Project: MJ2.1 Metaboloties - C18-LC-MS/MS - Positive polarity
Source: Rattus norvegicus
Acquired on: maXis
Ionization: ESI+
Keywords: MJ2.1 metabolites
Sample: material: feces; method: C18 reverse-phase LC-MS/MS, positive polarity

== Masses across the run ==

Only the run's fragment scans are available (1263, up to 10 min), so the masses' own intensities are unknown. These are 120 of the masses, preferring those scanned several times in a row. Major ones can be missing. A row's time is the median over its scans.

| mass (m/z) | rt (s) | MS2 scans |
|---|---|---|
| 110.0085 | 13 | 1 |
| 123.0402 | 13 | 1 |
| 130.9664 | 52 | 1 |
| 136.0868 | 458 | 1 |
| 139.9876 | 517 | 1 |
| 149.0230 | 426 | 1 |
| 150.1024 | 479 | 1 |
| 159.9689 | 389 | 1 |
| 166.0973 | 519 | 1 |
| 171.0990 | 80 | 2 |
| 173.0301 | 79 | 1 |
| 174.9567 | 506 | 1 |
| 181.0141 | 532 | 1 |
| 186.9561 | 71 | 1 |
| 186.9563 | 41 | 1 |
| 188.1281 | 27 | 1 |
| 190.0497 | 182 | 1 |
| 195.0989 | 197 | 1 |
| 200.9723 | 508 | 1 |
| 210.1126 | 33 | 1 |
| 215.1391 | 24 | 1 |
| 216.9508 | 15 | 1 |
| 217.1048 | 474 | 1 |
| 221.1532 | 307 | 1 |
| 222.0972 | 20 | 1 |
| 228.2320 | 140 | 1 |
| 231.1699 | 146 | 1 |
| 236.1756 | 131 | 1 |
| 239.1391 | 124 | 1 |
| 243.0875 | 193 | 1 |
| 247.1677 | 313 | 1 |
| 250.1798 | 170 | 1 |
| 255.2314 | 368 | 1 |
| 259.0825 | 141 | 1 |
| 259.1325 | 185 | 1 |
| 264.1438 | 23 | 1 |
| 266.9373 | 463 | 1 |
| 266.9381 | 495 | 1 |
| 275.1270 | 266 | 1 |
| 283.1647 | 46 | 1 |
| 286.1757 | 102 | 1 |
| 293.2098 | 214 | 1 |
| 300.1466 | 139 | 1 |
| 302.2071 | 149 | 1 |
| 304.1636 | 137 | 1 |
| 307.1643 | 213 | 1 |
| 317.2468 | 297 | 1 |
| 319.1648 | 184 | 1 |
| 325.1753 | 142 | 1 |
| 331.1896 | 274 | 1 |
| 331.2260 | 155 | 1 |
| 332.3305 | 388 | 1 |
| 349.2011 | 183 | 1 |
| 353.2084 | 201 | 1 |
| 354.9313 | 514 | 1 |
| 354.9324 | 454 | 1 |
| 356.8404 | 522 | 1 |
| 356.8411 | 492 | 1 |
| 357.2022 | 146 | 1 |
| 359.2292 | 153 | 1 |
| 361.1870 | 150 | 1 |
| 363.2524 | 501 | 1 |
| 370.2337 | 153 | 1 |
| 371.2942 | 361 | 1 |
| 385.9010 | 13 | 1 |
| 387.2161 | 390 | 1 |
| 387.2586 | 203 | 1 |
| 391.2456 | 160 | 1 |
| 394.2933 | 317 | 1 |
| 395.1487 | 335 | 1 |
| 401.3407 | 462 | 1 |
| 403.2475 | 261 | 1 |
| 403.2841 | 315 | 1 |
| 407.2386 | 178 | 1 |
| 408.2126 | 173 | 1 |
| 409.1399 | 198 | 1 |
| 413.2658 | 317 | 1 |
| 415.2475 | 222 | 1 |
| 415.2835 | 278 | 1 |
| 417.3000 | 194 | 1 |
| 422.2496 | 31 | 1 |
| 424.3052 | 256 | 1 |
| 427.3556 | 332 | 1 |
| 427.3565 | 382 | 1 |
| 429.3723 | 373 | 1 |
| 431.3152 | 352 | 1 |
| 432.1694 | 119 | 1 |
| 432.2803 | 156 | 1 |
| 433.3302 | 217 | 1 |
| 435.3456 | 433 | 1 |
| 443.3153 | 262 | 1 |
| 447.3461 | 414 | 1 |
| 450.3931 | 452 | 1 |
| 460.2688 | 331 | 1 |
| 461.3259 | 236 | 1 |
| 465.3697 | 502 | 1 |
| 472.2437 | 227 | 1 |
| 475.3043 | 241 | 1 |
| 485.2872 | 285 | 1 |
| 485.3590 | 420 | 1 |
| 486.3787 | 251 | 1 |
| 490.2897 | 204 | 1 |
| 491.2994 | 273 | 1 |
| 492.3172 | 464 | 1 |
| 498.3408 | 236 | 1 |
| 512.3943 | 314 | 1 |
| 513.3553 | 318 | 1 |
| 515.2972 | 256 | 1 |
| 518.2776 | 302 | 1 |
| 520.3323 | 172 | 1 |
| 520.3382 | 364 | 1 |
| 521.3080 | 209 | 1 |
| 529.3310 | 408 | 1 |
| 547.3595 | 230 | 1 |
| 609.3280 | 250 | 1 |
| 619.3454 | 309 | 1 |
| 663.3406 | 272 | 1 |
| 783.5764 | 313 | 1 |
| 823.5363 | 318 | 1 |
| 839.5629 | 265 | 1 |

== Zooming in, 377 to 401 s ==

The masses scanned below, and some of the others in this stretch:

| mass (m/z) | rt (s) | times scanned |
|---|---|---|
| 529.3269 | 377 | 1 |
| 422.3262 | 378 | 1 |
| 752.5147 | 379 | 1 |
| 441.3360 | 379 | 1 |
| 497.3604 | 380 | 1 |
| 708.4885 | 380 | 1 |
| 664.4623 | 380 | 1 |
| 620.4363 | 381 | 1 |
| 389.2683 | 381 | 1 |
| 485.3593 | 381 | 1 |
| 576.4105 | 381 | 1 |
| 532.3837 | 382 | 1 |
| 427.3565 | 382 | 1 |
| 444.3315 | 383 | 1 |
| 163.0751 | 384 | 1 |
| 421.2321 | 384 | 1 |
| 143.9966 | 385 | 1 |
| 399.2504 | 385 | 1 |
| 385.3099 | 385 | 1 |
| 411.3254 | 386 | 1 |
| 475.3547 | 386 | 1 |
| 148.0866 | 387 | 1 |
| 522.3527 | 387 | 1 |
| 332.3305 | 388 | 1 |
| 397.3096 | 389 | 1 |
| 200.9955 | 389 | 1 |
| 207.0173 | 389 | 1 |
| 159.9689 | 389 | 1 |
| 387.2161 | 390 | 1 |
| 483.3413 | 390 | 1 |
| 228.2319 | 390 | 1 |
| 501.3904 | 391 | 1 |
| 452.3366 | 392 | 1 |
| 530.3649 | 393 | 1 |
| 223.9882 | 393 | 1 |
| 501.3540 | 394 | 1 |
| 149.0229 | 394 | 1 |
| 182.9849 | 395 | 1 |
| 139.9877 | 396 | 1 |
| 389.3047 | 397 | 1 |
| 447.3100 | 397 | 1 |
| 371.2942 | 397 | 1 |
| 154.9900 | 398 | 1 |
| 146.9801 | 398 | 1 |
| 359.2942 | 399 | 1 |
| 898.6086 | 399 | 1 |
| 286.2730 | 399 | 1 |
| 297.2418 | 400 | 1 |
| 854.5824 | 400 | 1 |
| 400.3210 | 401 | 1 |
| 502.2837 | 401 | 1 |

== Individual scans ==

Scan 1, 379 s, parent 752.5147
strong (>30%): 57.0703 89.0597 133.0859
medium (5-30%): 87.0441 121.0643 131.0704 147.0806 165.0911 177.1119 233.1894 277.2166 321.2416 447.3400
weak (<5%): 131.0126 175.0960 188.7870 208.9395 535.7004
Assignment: [M+NH4]+ of C38H70O13, probably CC(C)(C)CC(C)(C)c1ccc(OCCOCCOCCOCCOCCOCCOCCOCCOCCOCCOCCOCCO)cc1. Confidence 0.74. Class: Benzene and substituted derivatives.
Peak assignments:
- 57.0703: C4H9+ (*C(C)(C)C)
- 87.0441: C4H7O2+
- 89.0597: C4H9O2+ (*CCOCCO)
- 121.0643: C8H9O+
- 131.0704: C6H11O3+
- 133.0859: C6H13O3+ (*CCOCCOCCO)
- 147.0806: C10H11O+
- 165.0911: C10H13O2+
- 177.1119: C8H17O4+ (*CCOCCOCCOCCO)
- 233.1894: C16H25O+ (*CCOc1ccc(C(C)(C)CC(C)(C)C)cc1)
- 277.2166: C18H29O2+ (*CCOCCOc1ccc(C(C)(C)CC(C)(C)C)cc1)
- 321.2416: C20H33O3+ (*CCOCCOCCOc1ccc(C(C)(C)CC(C)(C)C)cc1)
Ranked candidates for C38H70O13 [M+NH4]+:
- CC(C)(C)CC(C)(C)c1ccc(OCCOCCOCCOCCOCCOCCOCCOCCOCCOCCOCCOCCO)cc1 (0.74)
- CCCCCCCCc1ccc(OCCOCCOCCOCCOCCOCCOCCOCCOCCOCCOCCOCCO)cc1 (0.04)
- something else (0.22)

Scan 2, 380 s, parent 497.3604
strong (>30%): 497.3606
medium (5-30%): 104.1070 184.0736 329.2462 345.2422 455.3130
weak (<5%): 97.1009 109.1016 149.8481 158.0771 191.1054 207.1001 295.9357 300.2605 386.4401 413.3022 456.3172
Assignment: Neutral losses: C3H6 to 455.3130. Low-mass fragments fit 109.1016 C8H13+, 104.1070 C5H14NO+, 97.1009 C7H13+. Often a marker: 104.1070 (choline); isomers are possible. No formula scored well. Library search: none.

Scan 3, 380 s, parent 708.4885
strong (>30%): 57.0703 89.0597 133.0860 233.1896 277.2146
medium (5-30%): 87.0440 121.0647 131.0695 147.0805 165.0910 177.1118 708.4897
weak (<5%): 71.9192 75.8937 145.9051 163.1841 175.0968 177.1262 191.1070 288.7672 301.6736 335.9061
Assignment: [M+NH4]+ of C36H66O12, probably Octoxynol-11, CC(C)(C)CC(C)(C)c1ccc(OCCOCCOCCOCCOCCOCCOCCOCCOCCOCCOCCO)cc1. Confidence 0.75. Class: Benzene and substituted derivatives.
Peak assignments:
- 57.0703: C4H9+ (*C(C)(C)C)
- 87.0440: C4H7O2+
- 89.0597: C4H9O2+ (*CCOCCO)
- 121.0647: C8H9O+
- 131.0695: C6H11O3+
- 133.0860: C6H13O3+ (*CCOCCOCCO)
- 147.0805: C10H11O+
- 165.0910: C10H13O2+
- 175.0968: C8H15O4+
- 177.1118: C8H17O4+ (*CCOCCOCCOCCO)
- 191.1070: C12H15O2+
- 233.1896: C16H25O+ (*CCOc1ccc(C(C)(C)CC(C)(C)C)cc1)
- 708.4897: precursor
Ranked candidates for C36H66O12 [M+NH4]+:
- Octoxynol-11, CC(C)(C)CC(C)(C)c1ccc(OCCOCCOCCOCCOCCOCCOCCOCCOCCOCCOCCO)cc1 (0.75)
- CCCCCCCCc1ccc(OCCOCCOCCOCCOCCOCCOCCOCCOCCOCCOCCO)cc1 (0.03)
- something else (0.22)

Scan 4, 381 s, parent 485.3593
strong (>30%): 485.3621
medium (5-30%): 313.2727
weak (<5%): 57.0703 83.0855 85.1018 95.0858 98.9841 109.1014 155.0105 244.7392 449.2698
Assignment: Low-mass fragments fit 109.1014 C8H13+, 95.0858 C7H11+, 83.0855 C6H11+, 57.0703 C4H9+. Ranked ion formulas (unconfirmed): C29H50NaO4+ 0.13. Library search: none.

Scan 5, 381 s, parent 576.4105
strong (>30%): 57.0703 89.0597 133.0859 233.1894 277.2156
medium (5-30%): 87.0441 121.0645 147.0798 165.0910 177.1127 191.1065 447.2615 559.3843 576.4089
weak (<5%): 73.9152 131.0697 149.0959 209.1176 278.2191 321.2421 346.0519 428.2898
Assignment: [M+NH4]+ of C30H54O9; best candidate, uncertain: Anapoe-X-114, CC(C)(C)CC(C)(C)c1ccc(OCCOCCOCCOCCOCCOCCOCCOCCO)cc1. Confidence 0.54.
Peak assignments:
- 57.0703: C4H9+
- 87.0441: C4H7O2+
- 89.0597: C4H9O2+
- 121.0645: C8H9O+
- 133.0859: C6H13O3+
- 147.0798: C10H11O+
- 165.0910: C10H13O2+
- 177.1127: C8H17O4+
- 191.1065: C12H15O2+
- 233.1894: C16H25O+
- 277.2156: C18H29O2+
- 559.3843: C30H55O9+ (loss of NH3)
- 576.4089: precursor
Ranked candidates for C30H54O9 [M+NH4]+:
- Anapoe-X-114, CC(C)(C)CC(C)(C)c1ccc(OCCOCCOCCOCCOCCOCCOCCOCCO)cc1 (0.54)
- CCCCCCCCc1ccc(OCCOCCOCCOCCOCCOCCOCCOCCO)cc1 (0.11)
- something else (0.35)

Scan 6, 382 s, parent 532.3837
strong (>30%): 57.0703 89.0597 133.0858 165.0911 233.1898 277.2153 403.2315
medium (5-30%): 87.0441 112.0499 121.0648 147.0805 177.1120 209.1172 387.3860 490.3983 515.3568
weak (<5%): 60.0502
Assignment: [M+NH4]+ of C28H50O8, probably CC(C)(C)CC(C)(C)c1ccc(OCCOCCOCCOCCOCCOCCOCCO)cc1. Confidence 0.77. Class: Benzene and substituted derivatives.
Peak assignments:
- 57.0703: C4H9+ (*C(C)(C)C)
- 87.0441: C4H7O2+
- 121.0648: C8H9O+
- 147.0805: C10H11O+
- 165.0911: C10H13O2+
- 209.1172: C12H17O3+
- 233.1898: C16H25O+ (*CCOc1ccc(C(C)(C)CC(C)(C)C)cc1)
- 277.2153: C18H29O2+ (*CCOCCOc1ccc(C(C)(C)CC(C)(C)C)cc1)
- 403.2315: C20H35O8+ (*c1ccc(OCCOCCOCCOCCOCCOCCOCCO)cc1)
- 515.3568: C28H51O8+ (loss of NH3)
Ranked candidates for C28H50O8 [M+NH4]+:
- CC(C)(C)CC(C)(C)c1ccc(OCCOCCOCCOCCOCCOCCOCCO)cc1 (0.77)
- something else (0.23)

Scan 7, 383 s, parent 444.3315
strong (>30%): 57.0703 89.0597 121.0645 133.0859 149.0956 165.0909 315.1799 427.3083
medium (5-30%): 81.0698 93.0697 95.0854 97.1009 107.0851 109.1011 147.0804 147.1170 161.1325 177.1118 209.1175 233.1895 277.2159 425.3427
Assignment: [M+NH4]+ of C24H42O6, probably CC(C)(C)CC(C)(C)c1ccc(OCCOCCOCCOCCOCCO)cc1. Confidence 0.75. Class: Benzene and substituted derivatives.
Peak assignments:
- 57.0703: C4H9+ (*C(C)(C)C)
- 81.0698: C6H9+
- 93.0697: C7H9+
- 95.0854: C7H11+
- 97.1009: C7H13+
- 107.0851: C8H11+
- 109.1011: C8H13+
- 121.0645: C8H9O+
- 147.0804: C10H11O+
- 147.1170: C11H15+
- 149.0956: C10H13O+
- 161.1325: C12H17+
- 165.0909: C10H13O2+
- 209.1175: C12H17O3+
- 233.1895: C16H25O+ (*CCOc1ccc(C(C)(C)CC(C)(C)C)cc1)
- 315.1799: C16H27O6+ (*c1ccc(OCCOCCOCCOCCOCCO)cc1)
Ranked candidates for C24H42O6 [M+NH4]+:
- CC(C)(C)CC(C)(C)c1ccc(OCCOCCOCCOCCOCCO)cc1 (0.75)
- something else (0.25)

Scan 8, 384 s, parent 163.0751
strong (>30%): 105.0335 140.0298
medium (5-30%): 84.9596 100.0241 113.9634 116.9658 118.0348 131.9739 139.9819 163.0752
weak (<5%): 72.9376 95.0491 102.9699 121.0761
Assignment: The ion is C10H11O2+.

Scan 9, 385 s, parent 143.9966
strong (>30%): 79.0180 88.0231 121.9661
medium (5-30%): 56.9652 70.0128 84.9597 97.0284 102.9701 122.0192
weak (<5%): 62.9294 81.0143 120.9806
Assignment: Low-mass fragments fit 97.0284 C5H5O2+, 79.0180 C5H3O+. No formula scored well. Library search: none.

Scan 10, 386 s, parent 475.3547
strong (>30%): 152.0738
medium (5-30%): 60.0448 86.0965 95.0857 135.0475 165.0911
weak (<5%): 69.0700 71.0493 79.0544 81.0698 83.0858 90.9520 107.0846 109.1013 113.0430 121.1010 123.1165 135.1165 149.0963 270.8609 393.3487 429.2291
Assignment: Low-mass fragments fit 95.0857 C7H11+, 86.0965 C5H12N+, 60.0448 C2H6NO+. Often a marker: 86.0965 (leucine or isoleucine immonium); isomers are possible. No formula scored well. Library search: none.

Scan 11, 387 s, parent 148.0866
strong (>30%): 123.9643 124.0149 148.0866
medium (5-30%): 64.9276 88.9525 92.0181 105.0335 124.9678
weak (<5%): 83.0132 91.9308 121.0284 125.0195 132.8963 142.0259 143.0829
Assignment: Best ion formula, uncertain: C8H10N3+. The call may need more than this one scan. Some main peaks are unassigned, so the spectrum may be mixed.

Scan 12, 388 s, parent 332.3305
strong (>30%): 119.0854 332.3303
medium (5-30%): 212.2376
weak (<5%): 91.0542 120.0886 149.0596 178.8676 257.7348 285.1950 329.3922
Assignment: [M]+ of C23H42N; probably dodecyl-[(4-ethylphenyl)methyl]-dimethylazanium, CCCCCCCCCCCC[N+](C)(C)Cc1ccc(CC)cc1 or a near isomer. Confidence 0.72. Class: Benzene and substituted derivatives.
Peak assignments:
- 119.0854: C9H11+
- 212.2376: C14H30N+
- 332.3303: precursor

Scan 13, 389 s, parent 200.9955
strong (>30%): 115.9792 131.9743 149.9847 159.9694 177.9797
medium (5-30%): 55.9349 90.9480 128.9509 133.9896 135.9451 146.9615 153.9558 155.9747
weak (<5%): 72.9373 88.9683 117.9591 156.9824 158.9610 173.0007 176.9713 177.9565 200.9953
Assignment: Likely inorganic or metal-containing ion. Confidence 0.80.

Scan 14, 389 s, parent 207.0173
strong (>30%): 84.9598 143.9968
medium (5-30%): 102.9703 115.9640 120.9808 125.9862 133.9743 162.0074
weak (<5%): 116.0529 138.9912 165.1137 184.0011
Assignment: Likely inorganic or metal-containing ion. Confidence 0.80.

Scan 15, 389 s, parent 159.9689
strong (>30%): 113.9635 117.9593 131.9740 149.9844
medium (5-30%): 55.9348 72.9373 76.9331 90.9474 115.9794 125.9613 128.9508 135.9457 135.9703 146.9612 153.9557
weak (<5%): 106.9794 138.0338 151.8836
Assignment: Likely inorganic or metal-containing ion. Confidence 0.80.

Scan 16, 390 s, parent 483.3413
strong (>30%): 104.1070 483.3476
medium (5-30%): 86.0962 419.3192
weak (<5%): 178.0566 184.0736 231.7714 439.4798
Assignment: Low-mass fragments fit 104.1070 C5H14NO+, 86.0962 C5H12N+. Often a marker: 104.1070 (choline); isomers are possible. No formula scored well. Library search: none.

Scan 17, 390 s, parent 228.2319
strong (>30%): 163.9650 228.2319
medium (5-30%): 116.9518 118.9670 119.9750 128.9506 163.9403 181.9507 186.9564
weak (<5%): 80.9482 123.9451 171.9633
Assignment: Likely inorganic or metal-containing ion. Confidence 0.80.

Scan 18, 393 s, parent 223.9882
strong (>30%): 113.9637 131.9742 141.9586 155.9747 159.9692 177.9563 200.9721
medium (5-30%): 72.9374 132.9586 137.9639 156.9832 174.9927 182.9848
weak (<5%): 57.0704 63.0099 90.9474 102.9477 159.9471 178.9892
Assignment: Likely inorganic or metal-containing ion. Confidence 0.80.

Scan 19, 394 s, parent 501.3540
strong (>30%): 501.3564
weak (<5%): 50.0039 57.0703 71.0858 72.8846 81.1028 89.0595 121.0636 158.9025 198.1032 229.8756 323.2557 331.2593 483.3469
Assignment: C29H50NaO5+; most likely C29H50O5 as [M+Na]+. No structure assigned. This ion alone may not settle the call. Confidence 0.75.
Peak assignments:
- 57.0703: C4H9+
- 71.0858: C5H11+
- 198.1032: C14H14O+•
- 323.2557: C18H36NaO3+
- 331.2593: C20H36NaO2+
- 501.3564: precursor

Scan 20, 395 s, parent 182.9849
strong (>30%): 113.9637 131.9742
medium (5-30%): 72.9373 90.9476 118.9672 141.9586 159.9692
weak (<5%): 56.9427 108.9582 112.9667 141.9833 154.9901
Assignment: Likely inorganic or metal-containing ion. Confidence 0.80.

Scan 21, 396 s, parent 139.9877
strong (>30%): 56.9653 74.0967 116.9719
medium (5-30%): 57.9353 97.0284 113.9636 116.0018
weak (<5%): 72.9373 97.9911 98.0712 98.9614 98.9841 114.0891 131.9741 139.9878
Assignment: Likely inorganic or metal-containing ion. Confidence 0.80.

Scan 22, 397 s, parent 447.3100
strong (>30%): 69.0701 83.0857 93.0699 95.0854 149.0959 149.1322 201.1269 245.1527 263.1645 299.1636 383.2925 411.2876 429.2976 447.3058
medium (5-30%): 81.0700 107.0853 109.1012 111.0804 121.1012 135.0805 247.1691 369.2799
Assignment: Low-mass fragments fit 149.1322 C11H17+, 149.0959 C10H13O+, 135.0805 C9H11O+, 121.1012 C9H13+, 111.0804 C7H11O+, 109.1012 C8H13+, 107.0853 C8H11+, 95.0854 C7H11+, 93.0699 C7H9+, 83.0857 C6H11+, 81.0700 C6H9+, 69.0701 C5H9+. No formula scored well. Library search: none.

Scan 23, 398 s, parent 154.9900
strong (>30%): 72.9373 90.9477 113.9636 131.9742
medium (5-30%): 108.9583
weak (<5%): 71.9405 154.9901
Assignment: Likely inorganic or metal-containing ion. Confidence 0.80.

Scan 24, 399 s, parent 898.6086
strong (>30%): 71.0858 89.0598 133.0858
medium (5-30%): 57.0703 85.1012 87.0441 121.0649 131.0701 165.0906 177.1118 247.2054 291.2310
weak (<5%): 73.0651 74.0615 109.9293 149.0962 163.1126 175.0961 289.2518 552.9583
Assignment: [M+NH4]+ of C45H84O16; a weak lead is CCCCCCCCCc1ccc(OCCOCCOCCOCCOCCOCCOCCOCCOCCOCCOCCOCCOCCOCCOCCO)cc1 or something close to it. Confidence 0.52. Class: Phenol ethers.
Peak assignments:
- 57.0703: C4H9+
- 71.0858: C5H11+
- 73.0651: C4H9O+
- 85.1012: C6H13+
- 87.0441: C4H7O2+
- 89.0598: C4H9O2+
- 121.0649: C8H9O+
- 131.0701: C6H11O3+
- 133.0858: C6H13O3+
- 165.0906: C10H13O2+
- 177.1118: C8H17O4+
- 247.2054: C17H27O+
- 289.2518: C20H33O+
- 291.2310: C19H31O2+
Ranked candidates for C45H84O16 [M+NH4]+:
- CCCCCCCCCc1ccc(OCCOCCOCCOCCOCCOCCOCCOCCOCCOCCOCCOCCOCCOCCOCCO)cc1 (0.38)
- CCCCCCCCCc1ccccc1OCCOCCOCCOCCOCCOCCOCCOCCOCCOCCOCCOCCOCCOCCOCCO (0.06)
- CCC(C)CCC(CC)c1ccc(OCCOCCOCCOCCOCCOCCOCCOCCOCCOCCOCCOCCOCCOCCOCCO)cc1 (0.04)
- CCCCCCC(C)(C)c1ccc(OCCOCCOCCOCCOCCOCCOCCOCCOCCOCCOCCOCCOCCOCCOCCO)cc1 (0.04)
- CCCCCC(C)(CC)c1ccc(OCCOCCOCCOCCOCCOCCOCCOCCOCCOCCOCCOCCOCCOCCOCCO)cc1 (0.03)
- something else (0.45)

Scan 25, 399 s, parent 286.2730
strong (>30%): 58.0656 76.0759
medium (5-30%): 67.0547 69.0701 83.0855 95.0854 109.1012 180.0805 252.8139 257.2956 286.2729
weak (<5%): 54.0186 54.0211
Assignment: [M+H]+ of C17H35NO2; a weak lead is N-(2-hydroxypropyl)tetradecanamide, CCCCCCCCCCCCCC(=O)NCC(C)O or something close to it. Confidence 0.54. Class: Fatty Acyls.
Peak assignments:
- 58.0656: C3H8N+
- 67.0547: C5H7+
- 69.0701: C5H9+
- 76.0759: C3H10NO+
- 83.0855: C6H11+
- 95.0854: C7H11+
- 109.1012: C8H13+
- 286.2729: precursor

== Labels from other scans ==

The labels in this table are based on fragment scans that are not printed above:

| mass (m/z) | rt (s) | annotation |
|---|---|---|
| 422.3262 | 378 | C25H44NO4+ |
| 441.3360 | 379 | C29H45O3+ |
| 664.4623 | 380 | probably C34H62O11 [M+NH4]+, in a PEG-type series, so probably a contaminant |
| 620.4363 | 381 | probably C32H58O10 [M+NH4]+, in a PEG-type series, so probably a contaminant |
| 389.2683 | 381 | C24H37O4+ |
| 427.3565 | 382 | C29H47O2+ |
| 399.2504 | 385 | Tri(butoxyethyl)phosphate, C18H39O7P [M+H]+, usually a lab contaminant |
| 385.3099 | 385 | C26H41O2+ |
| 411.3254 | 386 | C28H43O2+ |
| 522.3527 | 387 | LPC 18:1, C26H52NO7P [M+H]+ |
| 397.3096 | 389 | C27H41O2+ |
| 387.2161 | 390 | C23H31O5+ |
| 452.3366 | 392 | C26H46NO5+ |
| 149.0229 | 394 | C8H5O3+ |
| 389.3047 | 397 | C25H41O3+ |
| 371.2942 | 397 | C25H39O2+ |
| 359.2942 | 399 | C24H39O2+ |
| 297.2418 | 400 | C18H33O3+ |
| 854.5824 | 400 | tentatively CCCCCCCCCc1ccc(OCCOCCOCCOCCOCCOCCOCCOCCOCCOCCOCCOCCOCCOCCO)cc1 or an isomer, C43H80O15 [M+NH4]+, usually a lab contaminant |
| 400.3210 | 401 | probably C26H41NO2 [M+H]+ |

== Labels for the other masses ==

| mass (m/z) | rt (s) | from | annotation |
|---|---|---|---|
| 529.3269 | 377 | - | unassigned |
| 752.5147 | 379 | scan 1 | likely CC(C)(C)CC(C)(C)c1ccc(OCCOCCOCCOCCOCCOCCOCCOCCOCCOCCOCCOCCO)cc1, C38H70O13 [M+NH4]+, usually a lab contaminant |
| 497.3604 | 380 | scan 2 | unassigned |
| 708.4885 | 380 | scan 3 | likely Octoxynol-11, C36H66O12 [M+NH4]+, usually a lab contaminant |
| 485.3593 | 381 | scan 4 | unassigned |
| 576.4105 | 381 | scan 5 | tentatively Anapoe-X-114, C30H54O9 [M+NH4]+, usually a lab contaminant |
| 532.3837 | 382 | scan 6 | likely CC(C)(C)CC(C)(C)c1ccc(OCCOCCOCCOCCOCCOCCOCCO)cc1, C28H50O8 [M+NH4]+, usually a lab contaminant |
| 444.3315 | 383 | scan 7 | likely CC(C)(C)CC(C)(C)c1ccc(OCCOCCOCCOCCOCCO)cc1, C24H42O6 [M+NH4]+, usually a lab contaminant |
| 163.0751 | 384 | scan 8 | probably C10H11O2+ |
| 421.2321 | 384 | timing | probably [M+Na]+ of the molecule that gives 399.2504 (Tri(butoxyethyl)phosphate), usually a lab contaminant |
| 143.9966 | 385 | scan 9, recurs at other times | unassigned (perhaps background, or a peak's tail) |
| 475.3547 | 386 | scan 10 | unassigned |
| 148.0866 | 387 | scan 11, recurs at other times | tentatively C8H10N3+ (the spectrum may be mixed) (perhaps background, or a peak's tail) |
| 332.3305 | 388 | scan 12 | likely dodecyl-[(4-ethylphenyl)methyl]-dimethylazanium or an isomer, C23H42N [M]+, usually a lab contaminant |
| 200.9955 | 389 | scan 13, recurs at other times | probably an inorganic or metal-containing ion (perhaps background, or a peak's tail) |
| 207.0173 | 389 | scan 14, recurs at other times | probably an inorganic or metal-containing ion (perhaps background, or a peak's tail) |
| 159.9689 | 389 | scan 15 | probably an inorganic or metal-containing ion |
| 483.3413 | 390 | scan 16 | unassigned |
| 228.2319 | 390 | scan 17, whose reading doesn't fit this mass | unassigned |
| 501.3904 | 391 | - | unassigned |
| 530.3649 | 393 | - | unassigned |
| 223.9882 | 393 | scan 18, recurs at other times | probably an inorganic or metal-containing ion (perhaps background, or a peak's tail) |
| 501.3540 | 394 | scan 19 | probably C29H50O5 [M+Na]+ |
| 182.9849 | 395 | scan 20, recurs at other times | probably an inorganic or metal-containing ion (perhaps background, or a peak's tail) |
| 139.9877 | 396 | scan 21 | probably an inorganic or metal-containing ion |
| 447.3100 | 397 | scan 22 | unassigned |
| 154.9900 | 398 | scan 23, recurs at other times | probably an inorganic or metal-containing ion (perhaps background, or a peak's tail) |
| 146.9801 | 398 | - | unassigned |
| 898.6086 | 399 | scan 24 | tentatively CCCCCCCCCc1ccc(OCCOCCOCCOCCOCCOCCOCCOCCOCCOCCOCCOCCOCCOCCOCCO)cc1 or an isomer, C45H84O16 [M+NH4]+, usually a lab contaminant |
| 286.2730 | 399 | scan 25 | tentatively N-(2-hydroxypropyl)tetradecanamide or an isomer, C17H35NO2 [M+H]+, usually a lab contaminant |
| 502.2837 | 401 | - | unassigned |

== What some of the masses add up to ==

- At 385 s, 2 masses probably come from one molecule, Tri(butoxyethyl)phosphate (C18H39O7P), usually a lab contaminant: 399.2504 [M+H]+ and 421.2321 [M+Na]+.